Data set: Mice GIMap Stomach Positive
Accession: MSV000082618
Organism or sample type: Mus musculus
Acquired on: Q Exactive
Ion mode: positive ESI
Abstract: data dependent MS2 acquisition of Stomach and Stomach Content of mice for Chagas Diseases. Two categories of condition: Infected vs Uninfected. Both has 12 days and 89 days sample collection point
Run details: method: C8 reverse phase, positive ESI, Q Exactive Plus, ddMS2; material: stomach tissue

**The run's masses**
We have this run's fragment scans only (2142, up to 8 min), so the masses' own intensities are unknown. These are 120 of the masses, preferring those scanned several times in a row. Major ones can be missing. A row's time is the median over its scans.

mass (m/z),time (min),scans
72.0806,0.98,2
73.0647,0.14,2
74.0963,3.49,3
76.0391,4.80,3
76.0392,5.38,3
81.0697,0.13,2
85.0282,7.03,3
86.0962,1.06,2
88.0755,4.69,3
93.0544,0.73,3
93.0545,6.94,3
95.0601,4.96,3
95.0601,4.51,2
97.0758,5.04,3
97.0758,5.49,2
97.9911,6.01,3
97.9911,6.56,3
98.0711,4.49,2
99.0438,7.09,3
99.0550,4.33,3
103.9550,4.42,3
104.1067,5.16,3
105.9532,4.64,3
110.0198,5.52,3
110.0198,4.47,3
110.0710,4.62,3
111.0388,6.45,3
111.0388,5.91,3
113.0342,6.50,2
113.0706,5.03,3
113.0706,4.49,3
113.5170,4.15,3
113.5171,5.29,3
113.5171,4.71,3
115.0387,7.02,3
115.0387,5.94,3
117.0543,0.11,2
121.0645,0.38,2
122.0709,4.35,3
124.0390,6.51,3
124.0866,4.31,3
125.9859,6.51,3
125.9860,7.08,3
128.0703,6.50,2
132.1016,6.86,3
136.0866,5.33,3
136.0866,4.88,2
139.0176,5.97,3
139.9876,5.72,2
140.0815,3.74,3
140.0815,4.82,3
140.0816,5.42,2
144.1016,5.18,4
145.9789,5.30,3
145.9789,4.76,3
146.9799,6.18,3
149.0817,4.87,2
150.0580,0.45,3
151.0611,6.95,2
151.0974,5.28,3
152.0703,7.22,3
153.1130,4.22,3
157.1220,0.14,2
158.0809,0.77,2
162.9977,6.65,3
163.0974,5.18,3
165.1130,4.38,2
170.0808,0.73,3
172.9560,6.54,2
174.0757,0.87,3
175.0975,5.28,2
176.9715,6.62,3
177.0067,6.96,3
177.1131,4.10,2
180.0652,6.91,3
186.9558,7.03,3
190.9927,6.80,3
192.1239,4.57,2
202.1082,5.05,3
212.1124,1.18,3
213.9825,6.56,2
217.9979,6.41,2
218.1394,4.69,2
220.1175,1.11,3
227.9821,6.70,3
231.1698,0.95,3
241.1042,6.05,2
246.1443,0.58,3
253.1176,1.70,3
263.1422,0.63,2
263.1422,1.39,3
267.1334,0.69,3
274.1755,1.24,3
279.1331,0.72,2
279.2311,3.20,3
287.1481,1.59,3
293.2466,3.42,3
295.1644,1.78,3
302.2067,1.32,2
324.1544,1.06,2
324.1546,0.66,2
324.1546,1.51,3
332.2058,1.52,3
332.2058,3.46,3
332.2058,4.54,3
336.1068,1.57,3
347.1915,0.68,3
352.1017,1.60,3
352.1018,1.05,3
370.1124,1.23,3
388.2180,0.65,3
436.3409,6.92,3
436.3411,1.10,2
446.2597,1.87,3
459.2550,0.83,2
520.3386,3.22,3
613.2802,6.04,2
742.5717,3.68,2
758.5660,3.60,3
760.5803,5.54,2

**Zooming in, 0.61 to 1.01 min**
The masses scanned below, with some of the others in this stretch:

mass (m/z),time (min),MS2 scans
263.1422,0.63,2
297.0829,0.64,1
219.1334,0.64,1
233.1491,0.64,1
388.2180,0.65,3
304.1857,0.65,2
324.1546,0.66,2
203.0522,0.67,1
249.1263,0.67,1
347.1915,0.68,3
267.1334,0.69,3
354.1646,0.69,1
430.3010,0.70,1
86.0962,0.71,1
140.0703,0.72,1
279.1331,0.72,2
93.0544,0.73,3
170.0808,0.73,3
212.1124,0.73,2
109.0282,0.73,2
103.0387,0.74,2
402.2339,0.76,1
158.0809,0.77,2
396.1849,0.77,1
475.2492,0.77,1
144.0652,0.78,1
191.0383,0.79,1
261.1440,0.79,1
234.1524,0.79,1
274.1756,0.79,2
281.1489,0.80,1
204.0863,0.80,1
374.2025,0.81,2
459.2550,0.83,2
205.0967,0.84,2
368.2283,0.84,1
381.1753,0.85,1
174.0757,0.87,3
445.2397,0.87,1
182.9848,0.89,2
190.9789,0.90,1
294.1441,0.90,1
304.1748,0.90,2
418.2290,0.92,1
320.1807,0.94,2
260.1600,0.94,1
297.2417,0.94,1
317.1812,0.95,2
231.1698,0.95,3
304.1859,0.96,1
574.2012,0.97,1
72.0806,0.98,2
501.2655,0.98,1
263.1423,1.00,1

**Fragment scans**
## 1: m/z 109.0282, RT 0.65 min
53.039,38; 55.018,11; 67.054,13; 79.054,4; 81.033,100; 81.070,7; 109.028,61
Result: Composition C6H5O2+; not identified further.
Peak assignments:
  53.039 = C4H5+
  55.018 = C3H3O+
  81.033 = C5H5O+
  109.028 = C6H5O2+ (precursor)

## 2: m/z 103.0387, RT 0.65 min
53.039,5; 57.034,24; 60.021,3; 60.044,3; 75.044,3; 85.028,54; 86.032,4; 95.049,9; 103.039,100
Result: Likely formula C4H6O3 ([M+H]+, ion C4H7O3+).
Possible structures for C4H6O3 [M+H]+ (probability):
  2-Oxobutyric acid, CCC(=O)C(=O)O: 0.12
  3-hydroxy-2-methoxyprop-2-enal, COC(C=O)=CO: 0.10
  Methyl pyruvate, COC(=O)C(C)=O: 0.05
  Acetoacetic acid, CC(=O)CC(=O)O: 0.04
  none of these: 0.69
Peak assignments:
  57.034 = C3H5O+
  75.044 = C3H7O2+
  85.028 = C4H5O2+
  103.039 = C4H7O3+ (precursor)

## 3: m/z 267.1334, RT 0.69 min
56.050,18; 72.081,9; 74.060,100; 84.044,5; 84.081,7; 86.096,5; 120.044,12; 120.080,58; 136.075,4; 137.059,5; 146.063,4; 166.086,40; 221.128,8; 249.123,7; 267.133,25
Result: C13H18N2O4, seen as [M+H]+. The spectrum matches H-Thr-Phe-OH, O=C(NC(Cc1ccccc1)C(=O)O)C(N)C(C)O (MSI level 2). Belongs to Carboxylic acids and derivatives.
Peak assignments:
  56.050 = C3H6N+
  72.081 = C4H10N+
  74.060 = C3H8NO+
  84.044 = C4H6NO+
  84.081 = C5H10N+
  86.096 = C5H12N+
  120.080 = C8H10N+ phenylalanine immonium
  136.075 = C8H10NO+
  137.059 = C8H9O2+
  166.086 = C9H12NO2+
  221.128 = C12H17N2O2+
  249.123 = C13H17N2O3+
  267.133 = C13H19N2O4+ (precursor)

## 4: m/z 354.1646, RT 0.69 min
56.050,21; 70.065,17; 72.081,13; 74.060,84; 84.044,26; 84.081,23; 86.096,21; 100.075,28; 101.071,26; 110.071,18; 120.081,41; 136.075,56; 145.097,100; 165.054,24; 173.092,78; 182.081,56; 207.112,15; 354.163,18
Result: Likely formula C16H23N3O6 ([M+H]+, ion C16H24N3O6+).
Possible structures for C16H23N3O6 [M+H]+ (probability):
  Thr-Ala-Tyr, CC(NC(=O)C(N)C(C)O)C(=O)NC(Cc1ccc(O)cc1)C(=O)O: 0.11
  Ala-Thr-Tyr, CC(N)C(=O)NC(C(=O)NC(Cc1ccc(O)cc1)C(=O)O)C(C)O: 0.09
  none of these: 0.80
Peak assignments:
  56.050 = C3H6N+
  70.065 = C4H8N+
  72.081 = C4H10N+
  74.060 = C3H8NO+
  84.044 = C4H6NO+
  84.081 = C5H10N+
  86.096 = C5H12N+
  100.075 = C5H10NO+
  101.071 = C4H9N2O+
  110.071 = C5H8N3+
  120.081 = C8H10N+
  136.075 = C8H10NO+
  145.097 = C6H13N2O2+
  165.054 = C9H9O3+
  173.092 = C7H13N2O3+
  182.081 = C9H12NO3+
  207.112 = C11H15N2O2+
  354.163 = C16H24N3O6+ (precursor)

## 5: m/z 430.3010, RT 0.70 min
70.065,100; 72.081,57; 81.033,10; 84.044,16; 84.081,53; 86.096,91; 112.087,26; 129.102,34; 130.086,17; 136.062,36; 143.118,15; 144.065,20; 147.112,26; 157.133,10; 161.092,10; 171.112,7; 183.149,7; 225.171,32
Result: Tentatively CCC(C)C(N)C(=O)NC(C(=O)NC(C)C(=O)NC(CCCCN)C(=O)O)C(C)C or a related isomer (C20H39N5O5, [M+H]+). Likely class: Polypeptides.
Peak assignments:
  70.065 = C4H8N+
  72.081 = C4H10N+
  81.033 = C5H5O+
  84.044 = C4H6NO+
  84.081 = C5H10N+
  86.096 = C5H12N+
  112.087 = C5H10N3+
  129.102 = C6H13N2O+
  130.086 = C6H12NO2+
  136.062 = C5H6N5+
  143.118 = C7H15N2O+
  144.065 = C6H10NO3+
  147.112 = C6H15N2O2+
  157.133 = C8H17N2O+
  161.092 = C6H13N2O3+
  171.112 = C8H15N2O2+
  183.149 = C10H19N2O+
  225.171 = C11H21N4O+

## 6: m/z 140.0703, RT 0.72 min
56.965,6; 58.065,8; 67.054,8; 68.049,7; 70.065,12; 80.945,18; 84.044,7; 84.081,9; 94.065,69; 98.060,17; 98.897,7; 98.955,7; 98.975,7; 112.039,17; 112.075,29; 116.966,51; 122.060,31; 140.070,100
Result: Composition C7H10NO2+; not identified further.
Peak assignments:
  58.065 = C3H8N+
  67.054 = C5H7+
  68.049 = C4H6N+
  70.065 = C4H8N+
  84.044 = C4H6NO+
  84.081 = C5H10N+
  94.065 = C6H8N+
  98.060 = C5H8NO+
  112.039 = C5H6NO2+
  112.075 = C6H10NO+
  122.060 = C7H8NO+
  140.070 = C7H10NO2+ (precursor)

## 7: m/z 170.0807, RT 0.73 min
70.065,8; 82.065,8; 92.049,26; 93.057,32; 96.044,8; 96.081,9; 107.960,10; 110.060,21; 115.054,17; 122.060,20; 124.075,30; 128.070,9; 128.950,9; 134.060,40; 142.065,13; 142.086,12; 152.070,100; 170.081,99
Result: Composition C8H12NO3+; not identified further.
Peak assignments:
  70.065 = C4H8N+
  82.065 = C5H8N+
  92.049 = C6H6N+
  93.057 = C6H7N+•
  96.044 = C5H6NO+
  96.081 = C6H10N+
  110.060 = C6H8NO+
  122.060 = C7H8NO+
  124.075 = C7H10NO+
  128.070 = C6H10NO2+
  134.060 = C8H8NO+
  142.086 = C7H12NO2+
  152.070 = C8H10NO2+
  170.081 = C8H12NO3+ (precursor)

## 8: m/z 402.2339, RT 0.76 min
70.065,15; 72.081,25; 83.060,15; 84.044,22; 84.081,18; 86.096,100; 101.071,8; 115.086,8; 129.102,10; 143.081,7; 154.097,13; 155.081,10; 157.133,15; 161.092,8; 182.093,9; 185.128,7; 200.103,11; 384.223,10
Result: Likely formula C17H31N5O6 ([M+H]+, ion C17H32N5O6+).
Possible structures for C17H31N5O6 [M+H]+ (probability):
  CCC(C)C(NC(=O)C(C)NC(=O)C(N)CCC(N)=O)C(=O)NC(C)C(=O)O (in silico): 0.13
  none of these: 0.87
Peak assignments:
  70.065 = C4H8N+
  72.081 = C4H10N+
  83.060 = C4H7N2+
  84.044 = C4H6NO+
  84.081 = C5H10N+
  86.096 = C5H12N+
  101.071 = C4H9N2O+
  115.086 = C5H11N2O+
  129.102 = C6H13N2O+
  143.081 = C6H11N2O2+
  154.097 = C7H12N3O+
  155.081 = C7H11N2O2+
  157.133 = C8H17N2O+
  161.092 = C6H13N2O3+
  182.093 = C8H12N3O2+
  185.128 = C9H17N2O2+
  200.103 = C8H14N3O3+
  384.223 = C17H30N5O5+

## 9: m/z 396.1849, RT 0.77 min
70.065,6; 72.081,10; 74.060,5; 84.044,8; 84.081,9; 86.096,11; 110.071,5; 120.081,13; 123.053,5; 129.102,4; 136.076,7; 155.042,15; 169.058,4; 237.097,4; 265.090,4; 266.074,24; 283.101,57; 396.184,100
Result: Likely formula C15H27N5O6 ([M+Na]+, ion C15H27N5NaO6+). Likely class: Polypeptides.
Peak assignments:
  70.065 = C4H8N+
  72.081 = C4H10N+
  74.060 = C3H8NO+
  84.044 = C4H6NO+
  84.081 = C5H10N+
  86.096 = C5H12N+
  110.071 = C5H8N3+
  120.081 = C8H10N+
  123.053 = C4H8N2NaO+
  129.102 = C6H13N2O+
  136.076 = C8H10NO+
  155.042 = C4H8N2NaO3+
  169.058 = C5H10N2NaO3+
  237.097 = C10H13N4O3+
  265.090 = C9H14N4NaO4+
  266.074 = C9H13N3NaO5+
  283.101 = C9H16N4NaO5+
  396.184 = C15H27N5NaO6+ (precursor)

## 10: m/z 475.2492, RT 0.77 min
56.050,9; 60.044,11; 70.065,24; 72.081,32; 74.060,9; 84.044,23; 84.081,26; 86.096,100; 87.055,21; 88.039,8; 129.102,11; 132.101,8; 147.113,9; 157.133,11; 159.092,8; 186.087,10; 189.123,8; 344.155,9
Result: Likely formula C19H34N6O8 ([M+H]+, ion C19H35N6O8+).
Peak assignments:
  56.050 = C3H6N+
  60.044 = C2H6NO+
  70.065 = C4H8N+
  72.081 = C4H10N+
  74.060 = C3H8NO+
  84.044 = C4H6NO+
  84.081 = C5H10N+
  86.096 = C5H12N+
  87.055 = C3H7N2O+
  88.039 = C3H6NO2+
  129.102 = C6H13N2O+
  132.101 = C6H14NO2+
  147.113 = C6H15N2O2+
  157.133 = C8H17N2O+
  159.092 = C10H11N2+
  186.087 = C7H12N3O3+
  189.123 = C8H17N2O3+
  344.155 = C13H22N5O6+

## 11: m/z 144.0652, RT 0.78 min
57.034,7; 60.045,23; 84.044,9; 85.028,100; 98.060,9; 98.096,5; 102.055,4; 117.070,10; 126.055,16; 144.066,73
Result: Composition C6H10NO3+; not identified further.
Peak assignments:
  57.034 = C3H5O+
  60.045 = C2H6NO+
  84.044 = C4H6NO+
  85.028 = C4H5O2+
  98.060 = C5H8NO+
  102.055 = C4H8NO2+
  126.055 = C6H8NO2+
  144.066 = C6H10NO3+ (precursor)

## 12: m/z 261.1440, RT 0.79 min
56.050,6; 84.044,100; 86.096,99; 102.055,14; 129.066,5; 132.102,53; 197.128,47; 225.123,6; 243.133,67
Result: Composition C11H21N2O5+; not identified further. Likely class: Carboxylic acids and derivatives.
Peak assignments:
  56.050 = C3H6N+
  84.044 = C4H6NO+
  86.096 = C5H12N+
  102.055 = C4H8NO2+
  129.066 = C5H9N2O2+
  132.102 = C6H14NO2+
  197.128 = C10H17N2O2+
  225.123 = C11H17N2O3+
  243.133 = C11H19N2O4+

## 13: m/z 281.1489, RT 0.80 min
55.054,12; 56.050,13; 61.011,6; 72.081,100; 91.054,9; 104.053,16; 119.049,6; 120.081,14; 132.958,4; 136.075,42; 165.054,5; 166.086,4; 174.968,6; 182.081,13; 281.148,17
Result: Level 3: C14H20N2O4 | [M+H]+ | Val-Tyr or isomer | c1cc(O)ccc1CC(NC(=O)C(N)C(C)C)C(=O)O. Class: Organic acids and derivatives / Carboxylic acids and derivatives.
Peak assignments:
  55.054 = C4H7+
  72.081 = C4H10N+
  91.054 = C7H7+
  119.049 = C8H7O+
  136.075 = C8H10NO+
  165.054 = C9H9O3+
  182.081 = C9H12NO3+
  281.148 = C14H21N2O4+ (precursor)

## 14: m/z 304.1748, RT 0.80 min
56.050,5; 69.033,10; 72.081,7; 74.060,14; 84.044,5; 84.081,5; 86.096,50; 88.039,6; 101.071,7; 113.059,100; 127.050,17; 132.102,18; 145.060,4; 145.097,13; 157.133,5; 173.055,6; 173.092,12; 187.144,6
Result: Composition C14H26NO6+; not identified further. Likely class: Carboxylic acids and derivatives.
Peak assignments:
  69.033 = C4H5O+
  113.059 = C6H9O2+

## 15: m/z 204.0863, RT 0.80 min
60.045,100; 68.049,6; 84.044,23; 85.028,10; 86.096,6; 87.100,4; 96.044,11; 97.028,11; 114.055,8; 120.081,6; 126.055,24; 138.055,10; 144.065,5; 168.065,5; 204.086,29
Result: Composition C8H14NO5+; not identified further. Likely class: Organooxygen compounds.
Peak assignments:
  60.045 = C2H6NO+
  68.049 = C4H6N+
  84.044 = C4H6NO+
  85.028 = C4H5O2+
  86.096 = C5H12N+
  96.044 = C5H6NO+
  97.028 = C5H5O2+
  114.055 = C5H8NO2+
  126.055 = C6H8NO2+
  138.055 = C7H8NO2+
  144.065 = C6H10NO3+
  168.065 = C8H10NO3+
  204.086 = C8H14NO5+ (precursor)

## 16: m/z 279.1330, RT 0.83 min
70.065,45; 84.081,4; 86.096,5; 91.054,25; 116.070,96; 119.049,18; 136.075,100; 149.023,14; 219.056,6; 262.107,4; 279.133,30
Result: Neutral formula C14H18N2O4 ([M+H]+); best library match tyrosyl-proline, SMILES NC(Cc1ccc(O)cc1)C(=O)N1CCCC1C(=O)O. Belongs to Organic acids and derivatives / Carboxylic acids and derivatives.
Peak assignments:
  70.065 = C4H8N+ pyrrolinium (proline/pyrrolidine immonium)
  84.081 = C5H10N+
  86.096 = C5H12N+
  91.054 = C7H7+ benzyl/tropylium
  116.070 = C5H10NO2+
  119.049 = C8H7O+
  136.075 = C8H10NO+ tyrosine immonium
  149.023 = C8H5O3+
  262.107 = C14H16NO4+
  279.133 = C14H19N2O4+ (precursor)

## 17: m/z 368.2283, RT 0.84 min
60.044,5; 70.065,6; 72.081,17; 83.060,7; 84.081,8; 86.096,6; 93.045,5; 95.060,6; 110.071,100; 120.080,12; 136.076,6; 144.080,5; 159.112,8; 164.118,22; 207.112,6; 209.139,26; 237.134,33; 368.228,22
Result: Likely formula C17H29N5O4 ([M+H]+, ion C17H30N5O4+).
Possible structures for C17H29N5O4 [M+H]+ (probability):
  CC(C)CC(NC(=O)C(NC(=O)C(N)Cc1cnc[nH]1)C(C)C)C(=O)O: 0.12
  CCC(C)C(NC(=O)C(NC(=O)C(N)Cc1cnc[nH]1)C(C)C)C(=O)O: 0.09
  none of these: 0.79
Peak assignments:
  60.044 = C2H6NO+
  70.065 = C4H8N+
  72.081 = C4H10N+
  83.060 = C4H7N2+
  84.081 = C5H10N+
  86.096 = C5H12N+
  93.045 = C5H5N2+
  95.060 = C5H7N2+
  110.071 = C5H8N3+
  120.080 = C8H10N+
  136.076 = C8H10NO+
  144.080 = C10H10N+
  159.112 = C7H15N2O2+
  164.118 = C9H14N3+
  207.112 = C11H15N2O2+
  209.139 = C10H17N4O+
  237.134 = C11H17N4O2+
  368.228 = C17H30N5O4+ (precursor)

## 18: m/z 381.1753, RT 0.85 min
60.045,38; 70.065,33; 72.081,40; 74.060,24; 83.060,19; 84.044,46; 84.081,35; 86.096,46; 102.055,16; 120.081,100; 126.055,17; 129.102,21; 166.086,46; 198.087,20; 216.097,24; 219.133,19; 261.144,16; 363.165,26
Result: Likely Gln-Ser-Phe, NC(=O)CCC(N)C(=O)NC(CO)C(=O)NC(Cc1ccccc1)C(=O)O or a close isomer (C17H24N4O6, [M+H]+). Likely class: Polypeptides.
Peak assignments:
  60.045 = C2H6NO+
  70.065 = C4H8N+
  72.081 = C4H10N+
  74.060 = C3H8NO+
  83.060 = C4H7N2+
  84.044 = C4H6NO+
  84.081 = C5H10N+
  86.096 = C5H12N+
  102.055 = C4H8NO2+
  120.081 = C8H10N+
  126.055 = C6H8NO2+
  129.102 = C6H13N2O+
  166.086 = C9H12NO2+
  198.087 = C8H12N3O3+
  216.097 = C8H14N3O4+
  219.133 = C9H19N2O4+
  261.144 = C11H21N2O5+
  363.165 = C17H23N4O5+

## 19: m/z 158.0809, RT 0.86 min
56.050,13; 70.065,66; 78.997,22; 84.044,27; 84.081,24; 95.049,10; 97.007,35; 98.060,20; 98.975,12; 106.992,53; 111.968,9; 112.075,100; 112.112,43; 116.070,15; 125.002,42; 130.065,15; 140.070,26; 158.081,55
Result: Composition C7H12NO3+; not identified further.
Peak assignments:
  56.050 = C3H6N+
  70.065 = C4H8N+
  84.044 = C4H6NO+
  84.081 = C5H10N+
  95.049 = C6H7O+
  98.060 = C5H8NO+
  112.075 = C6H10NO+
  116.070 = C5H10NO2+
  140.070 = C7H10NO2+
  158.081 = C7H12NO3+ (precursor)

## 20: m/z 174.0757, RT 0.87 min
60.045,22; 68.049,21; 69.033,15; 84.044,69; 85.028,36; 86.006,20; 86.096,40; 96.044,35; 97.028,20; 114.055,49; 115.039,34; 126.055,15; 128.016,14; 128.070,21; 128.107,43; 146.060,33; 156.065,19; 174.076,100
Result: Tentative composition C7H12NO4+.
Peak assignments:
  60.045 = C2H6NO+
  68.049 = C4H6N+
  69.033 = C4H5O+
  84.044 = C4H6NO+
  85.028 = C4H5O2+
  86.096 = C5H12N+
  96.044 = C5H6NO+
  97.028 = C5H5O2+
  114.055 = C5H8NO2+
  115.039 = C5H7O3+
  126.055 = C6H8NO2+
  128.070 = C6H10NO2+
  156.065 = C7H10NO3+
  174.076 = C7H12NO4+ (precursor)

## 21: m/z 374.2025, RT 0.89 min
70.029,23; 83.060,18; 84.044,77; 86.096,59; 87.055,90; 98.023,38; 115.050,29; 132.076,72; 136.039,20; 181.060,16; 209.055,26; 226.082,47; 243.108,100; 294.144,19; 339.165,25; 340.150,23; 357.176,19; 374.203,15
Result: Comes out with scan 9, and together they fit one molecule, C15H27N5O6, as [M+Na]+ there and [M+H]+ here. Tentatively Asn-Gln-Ile, CCC(C)C(NC(=O)C(CCC(N)=O)NC(=O)C(N)CC(N)=O)C(=O)O or a related isomer (C15H27N5O6, [M+H]+). Likely class: Polypeptides.
Possible structures for C15H27N5O6 [M+H]+ (probability):
  Asn-Gln-Ile, CCC(C)C(NC(=O)C(CCC(N)=O)NC(=O)C(N)CC(N)=O)C(=O)O: 0.20
  Asn-Gln-Leu, CC(C)CC(NC(=O)C(CCC(N)=O)NC(=O)C(N)CC(N)=O)C(=O)O: 0.11
  none of these: 0.69
Peak assignments:
  70.029 = C3H4NO+
  83.060 = C4H7N2+
  84.044 = C4H6NO+
  86.096 = C5H12N+
  87.055 = C3H7N2O+
  98.023 = C4H4NO2+
  115.050 = C4H7N2O2+
  132.076 = C4H10N3O2+
  136.039 = C7H6NO2+
  181.060 = C8H9N2O3+
  226.082 = C9H12N3O4+
  243.108 = C9H15N4O4+
  294.144 = C14H20N3O4+
  339.165 = C15H23N4O5+
  357.176 = C15H25N4O6+
  374.203 = C15H28N5O6+ (precursor)

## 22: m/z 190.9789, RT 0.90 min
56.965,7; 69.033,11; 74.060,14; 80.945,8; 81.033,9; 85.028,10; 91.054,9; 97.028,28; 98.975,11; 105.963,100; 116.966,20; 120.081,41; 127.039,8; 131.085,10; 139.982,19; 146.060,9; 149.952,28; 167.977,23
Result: Reads as inorganic or metal-containing ion. A better scan would help confirm this.

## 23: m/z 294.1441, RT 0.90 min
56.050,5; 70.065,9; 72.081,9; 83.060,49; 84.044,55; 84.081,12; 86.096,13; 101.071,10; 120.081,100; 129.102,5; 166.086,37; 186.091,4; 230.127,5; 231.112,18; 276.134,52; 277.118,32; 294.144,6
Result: Composition C14H20N3O4+; not identified further. Likely class: Carboxylic acids and derivatives.
Peak assignments:
  56.050 = C3H6N+
  70.065 = C4H8N+
  72.081 = C4H10N+
  83.060 = C4H7N2+
  84.044 = C4H6NO+
  84.081 = C5H10N+
  86.096 = C5H12N+
  101.071 = C4H9N2O+
  120.081 = C8H10N+
  129.102 = C6H13N2O+
  166.086 = C9H12NO2+
  186.091 = C12H12NO+
  230.127 = C13H16N3O+
  231.112 = C13H15N2O2+
  276.134 = C14H18N3O3+
  277.118 = C14H17N2O4+
  294.144 = C14H20N3O4+ (precursor)

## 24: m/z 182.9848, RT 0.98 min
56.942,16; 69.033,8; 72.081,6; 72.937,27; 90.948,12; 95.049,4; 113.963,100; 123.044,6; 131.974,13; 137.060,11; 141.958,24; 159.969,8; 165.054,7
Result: Reads as inorganic or metal-containing ion.

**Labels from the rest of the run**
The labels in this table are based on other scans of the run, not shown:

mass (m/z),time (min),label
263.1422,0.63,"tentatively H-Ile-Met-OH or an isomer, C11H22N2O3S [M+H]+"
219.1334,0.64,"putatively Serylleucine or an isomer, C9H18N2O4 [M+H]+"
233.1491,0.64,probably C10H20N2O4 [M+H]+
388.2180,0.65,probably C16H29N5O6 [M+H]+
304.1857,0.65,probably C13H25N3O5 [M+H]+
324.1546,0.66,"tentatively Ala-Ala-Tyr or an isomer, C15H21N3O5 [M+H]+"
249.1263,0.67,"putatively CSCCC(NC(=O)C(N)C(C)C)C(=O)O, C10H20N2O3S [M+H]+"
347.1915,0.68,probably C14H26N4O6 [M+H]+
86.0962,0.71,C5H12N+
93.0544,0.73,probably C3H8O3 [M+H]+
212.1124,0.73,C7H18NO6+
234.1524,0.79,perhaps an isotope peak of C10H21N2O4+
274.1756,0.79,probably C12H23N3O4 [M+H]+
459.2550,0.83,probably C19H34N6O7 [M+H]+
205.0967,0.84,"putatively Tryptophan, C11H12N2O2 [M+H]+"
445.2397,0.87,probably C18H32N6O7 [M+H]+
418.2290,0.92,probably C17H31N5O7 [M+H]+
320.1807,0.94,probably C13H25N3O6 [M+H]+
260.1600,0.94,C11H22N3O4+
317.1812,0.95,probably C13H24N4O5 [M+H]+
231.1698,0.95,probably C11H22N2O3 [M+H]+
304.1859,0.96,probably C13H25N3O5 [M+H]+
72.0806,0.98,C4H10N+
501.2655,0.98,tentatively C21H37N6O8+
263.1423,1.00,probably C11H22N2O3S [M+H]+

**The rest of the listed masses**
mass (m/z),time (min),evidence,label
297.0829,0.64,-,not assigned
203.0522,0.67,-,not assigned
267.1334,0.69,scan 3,"putatively H-Thr-Phe-OH, C13H18N2O4 [M+H]+"
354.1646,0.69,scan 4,probably C16H23N3O6 [M+H]+
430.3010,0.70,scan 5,"tentatively CCC(C)C(N)C(=O)NC(C(=O)NC(C)C(=O)NC(CCCCN)C(=O)O)C(C)C or an isomer, C20H39N5O5 [M+H]+"
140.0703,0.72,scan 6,C7H10NO2+
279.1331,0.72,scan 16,"putatively tyrosyl-proline, C14H18N2O4 [M+H]+"
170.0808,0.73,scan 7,C8H12NO3+
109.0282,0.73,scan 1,C6H5O2+
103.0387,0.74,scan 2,probably C4H6O3 [M+H]+
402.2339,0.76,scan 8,probably C17H31N5O6 [M+H]+
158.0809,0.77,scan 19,C7H12NO3+
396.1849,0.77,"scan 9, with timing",probably [M+Na]+ of the molecule that gives 374.2025 (tentatively Asn-Gln-Ile or an isomer)
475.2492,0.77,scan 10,probably C19H34N6O8 [M+H]+
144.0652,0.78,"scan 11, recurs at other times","C6H10NO3+ (perhaps background, or a peak's tail)"
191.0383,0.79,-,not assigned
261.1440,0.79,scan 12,C11H21N2O5+
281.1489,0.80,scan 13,"tentatively Val-Tyr or an isomer, C14H20N2O4 [M+H]+"
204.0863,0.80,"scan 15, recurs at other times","C8H14NO5+ (perhaps background, or a peak's tail)"
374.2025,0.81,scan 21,"tentatively Asn-Gln-Ile or an isomer, C15H27N5O6 [M+H]+"
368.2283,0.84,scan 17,probably C17H29N5O4 [M+H]+
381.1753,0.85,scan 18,"likely Gln-Ser-Phe or an isomer, C17H24N4O6 [M+H]+"
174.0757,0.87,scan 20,tentatively C7H12NO4+
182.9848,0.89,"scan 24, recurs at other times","probably an inorganic or metal-containing ion (perhaps background, or a peak's tail)"
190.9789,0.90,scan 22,probably an inorganic or metal-containing ion
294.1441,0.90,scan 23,C14H20N3O4+
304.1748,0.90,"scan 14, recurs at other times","C14H26NO6+ (perhaps background, or a peak's tail)"
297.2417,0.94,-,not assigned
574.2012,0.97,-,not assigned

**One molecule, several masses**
- At 0.81 min, 2 masses probably come from one molecule, tentatively Asn-Gln-Ile or an isomer (C15H27N5O6): 374.2025 [M+H]+ and 396.1849 [M+Na]+.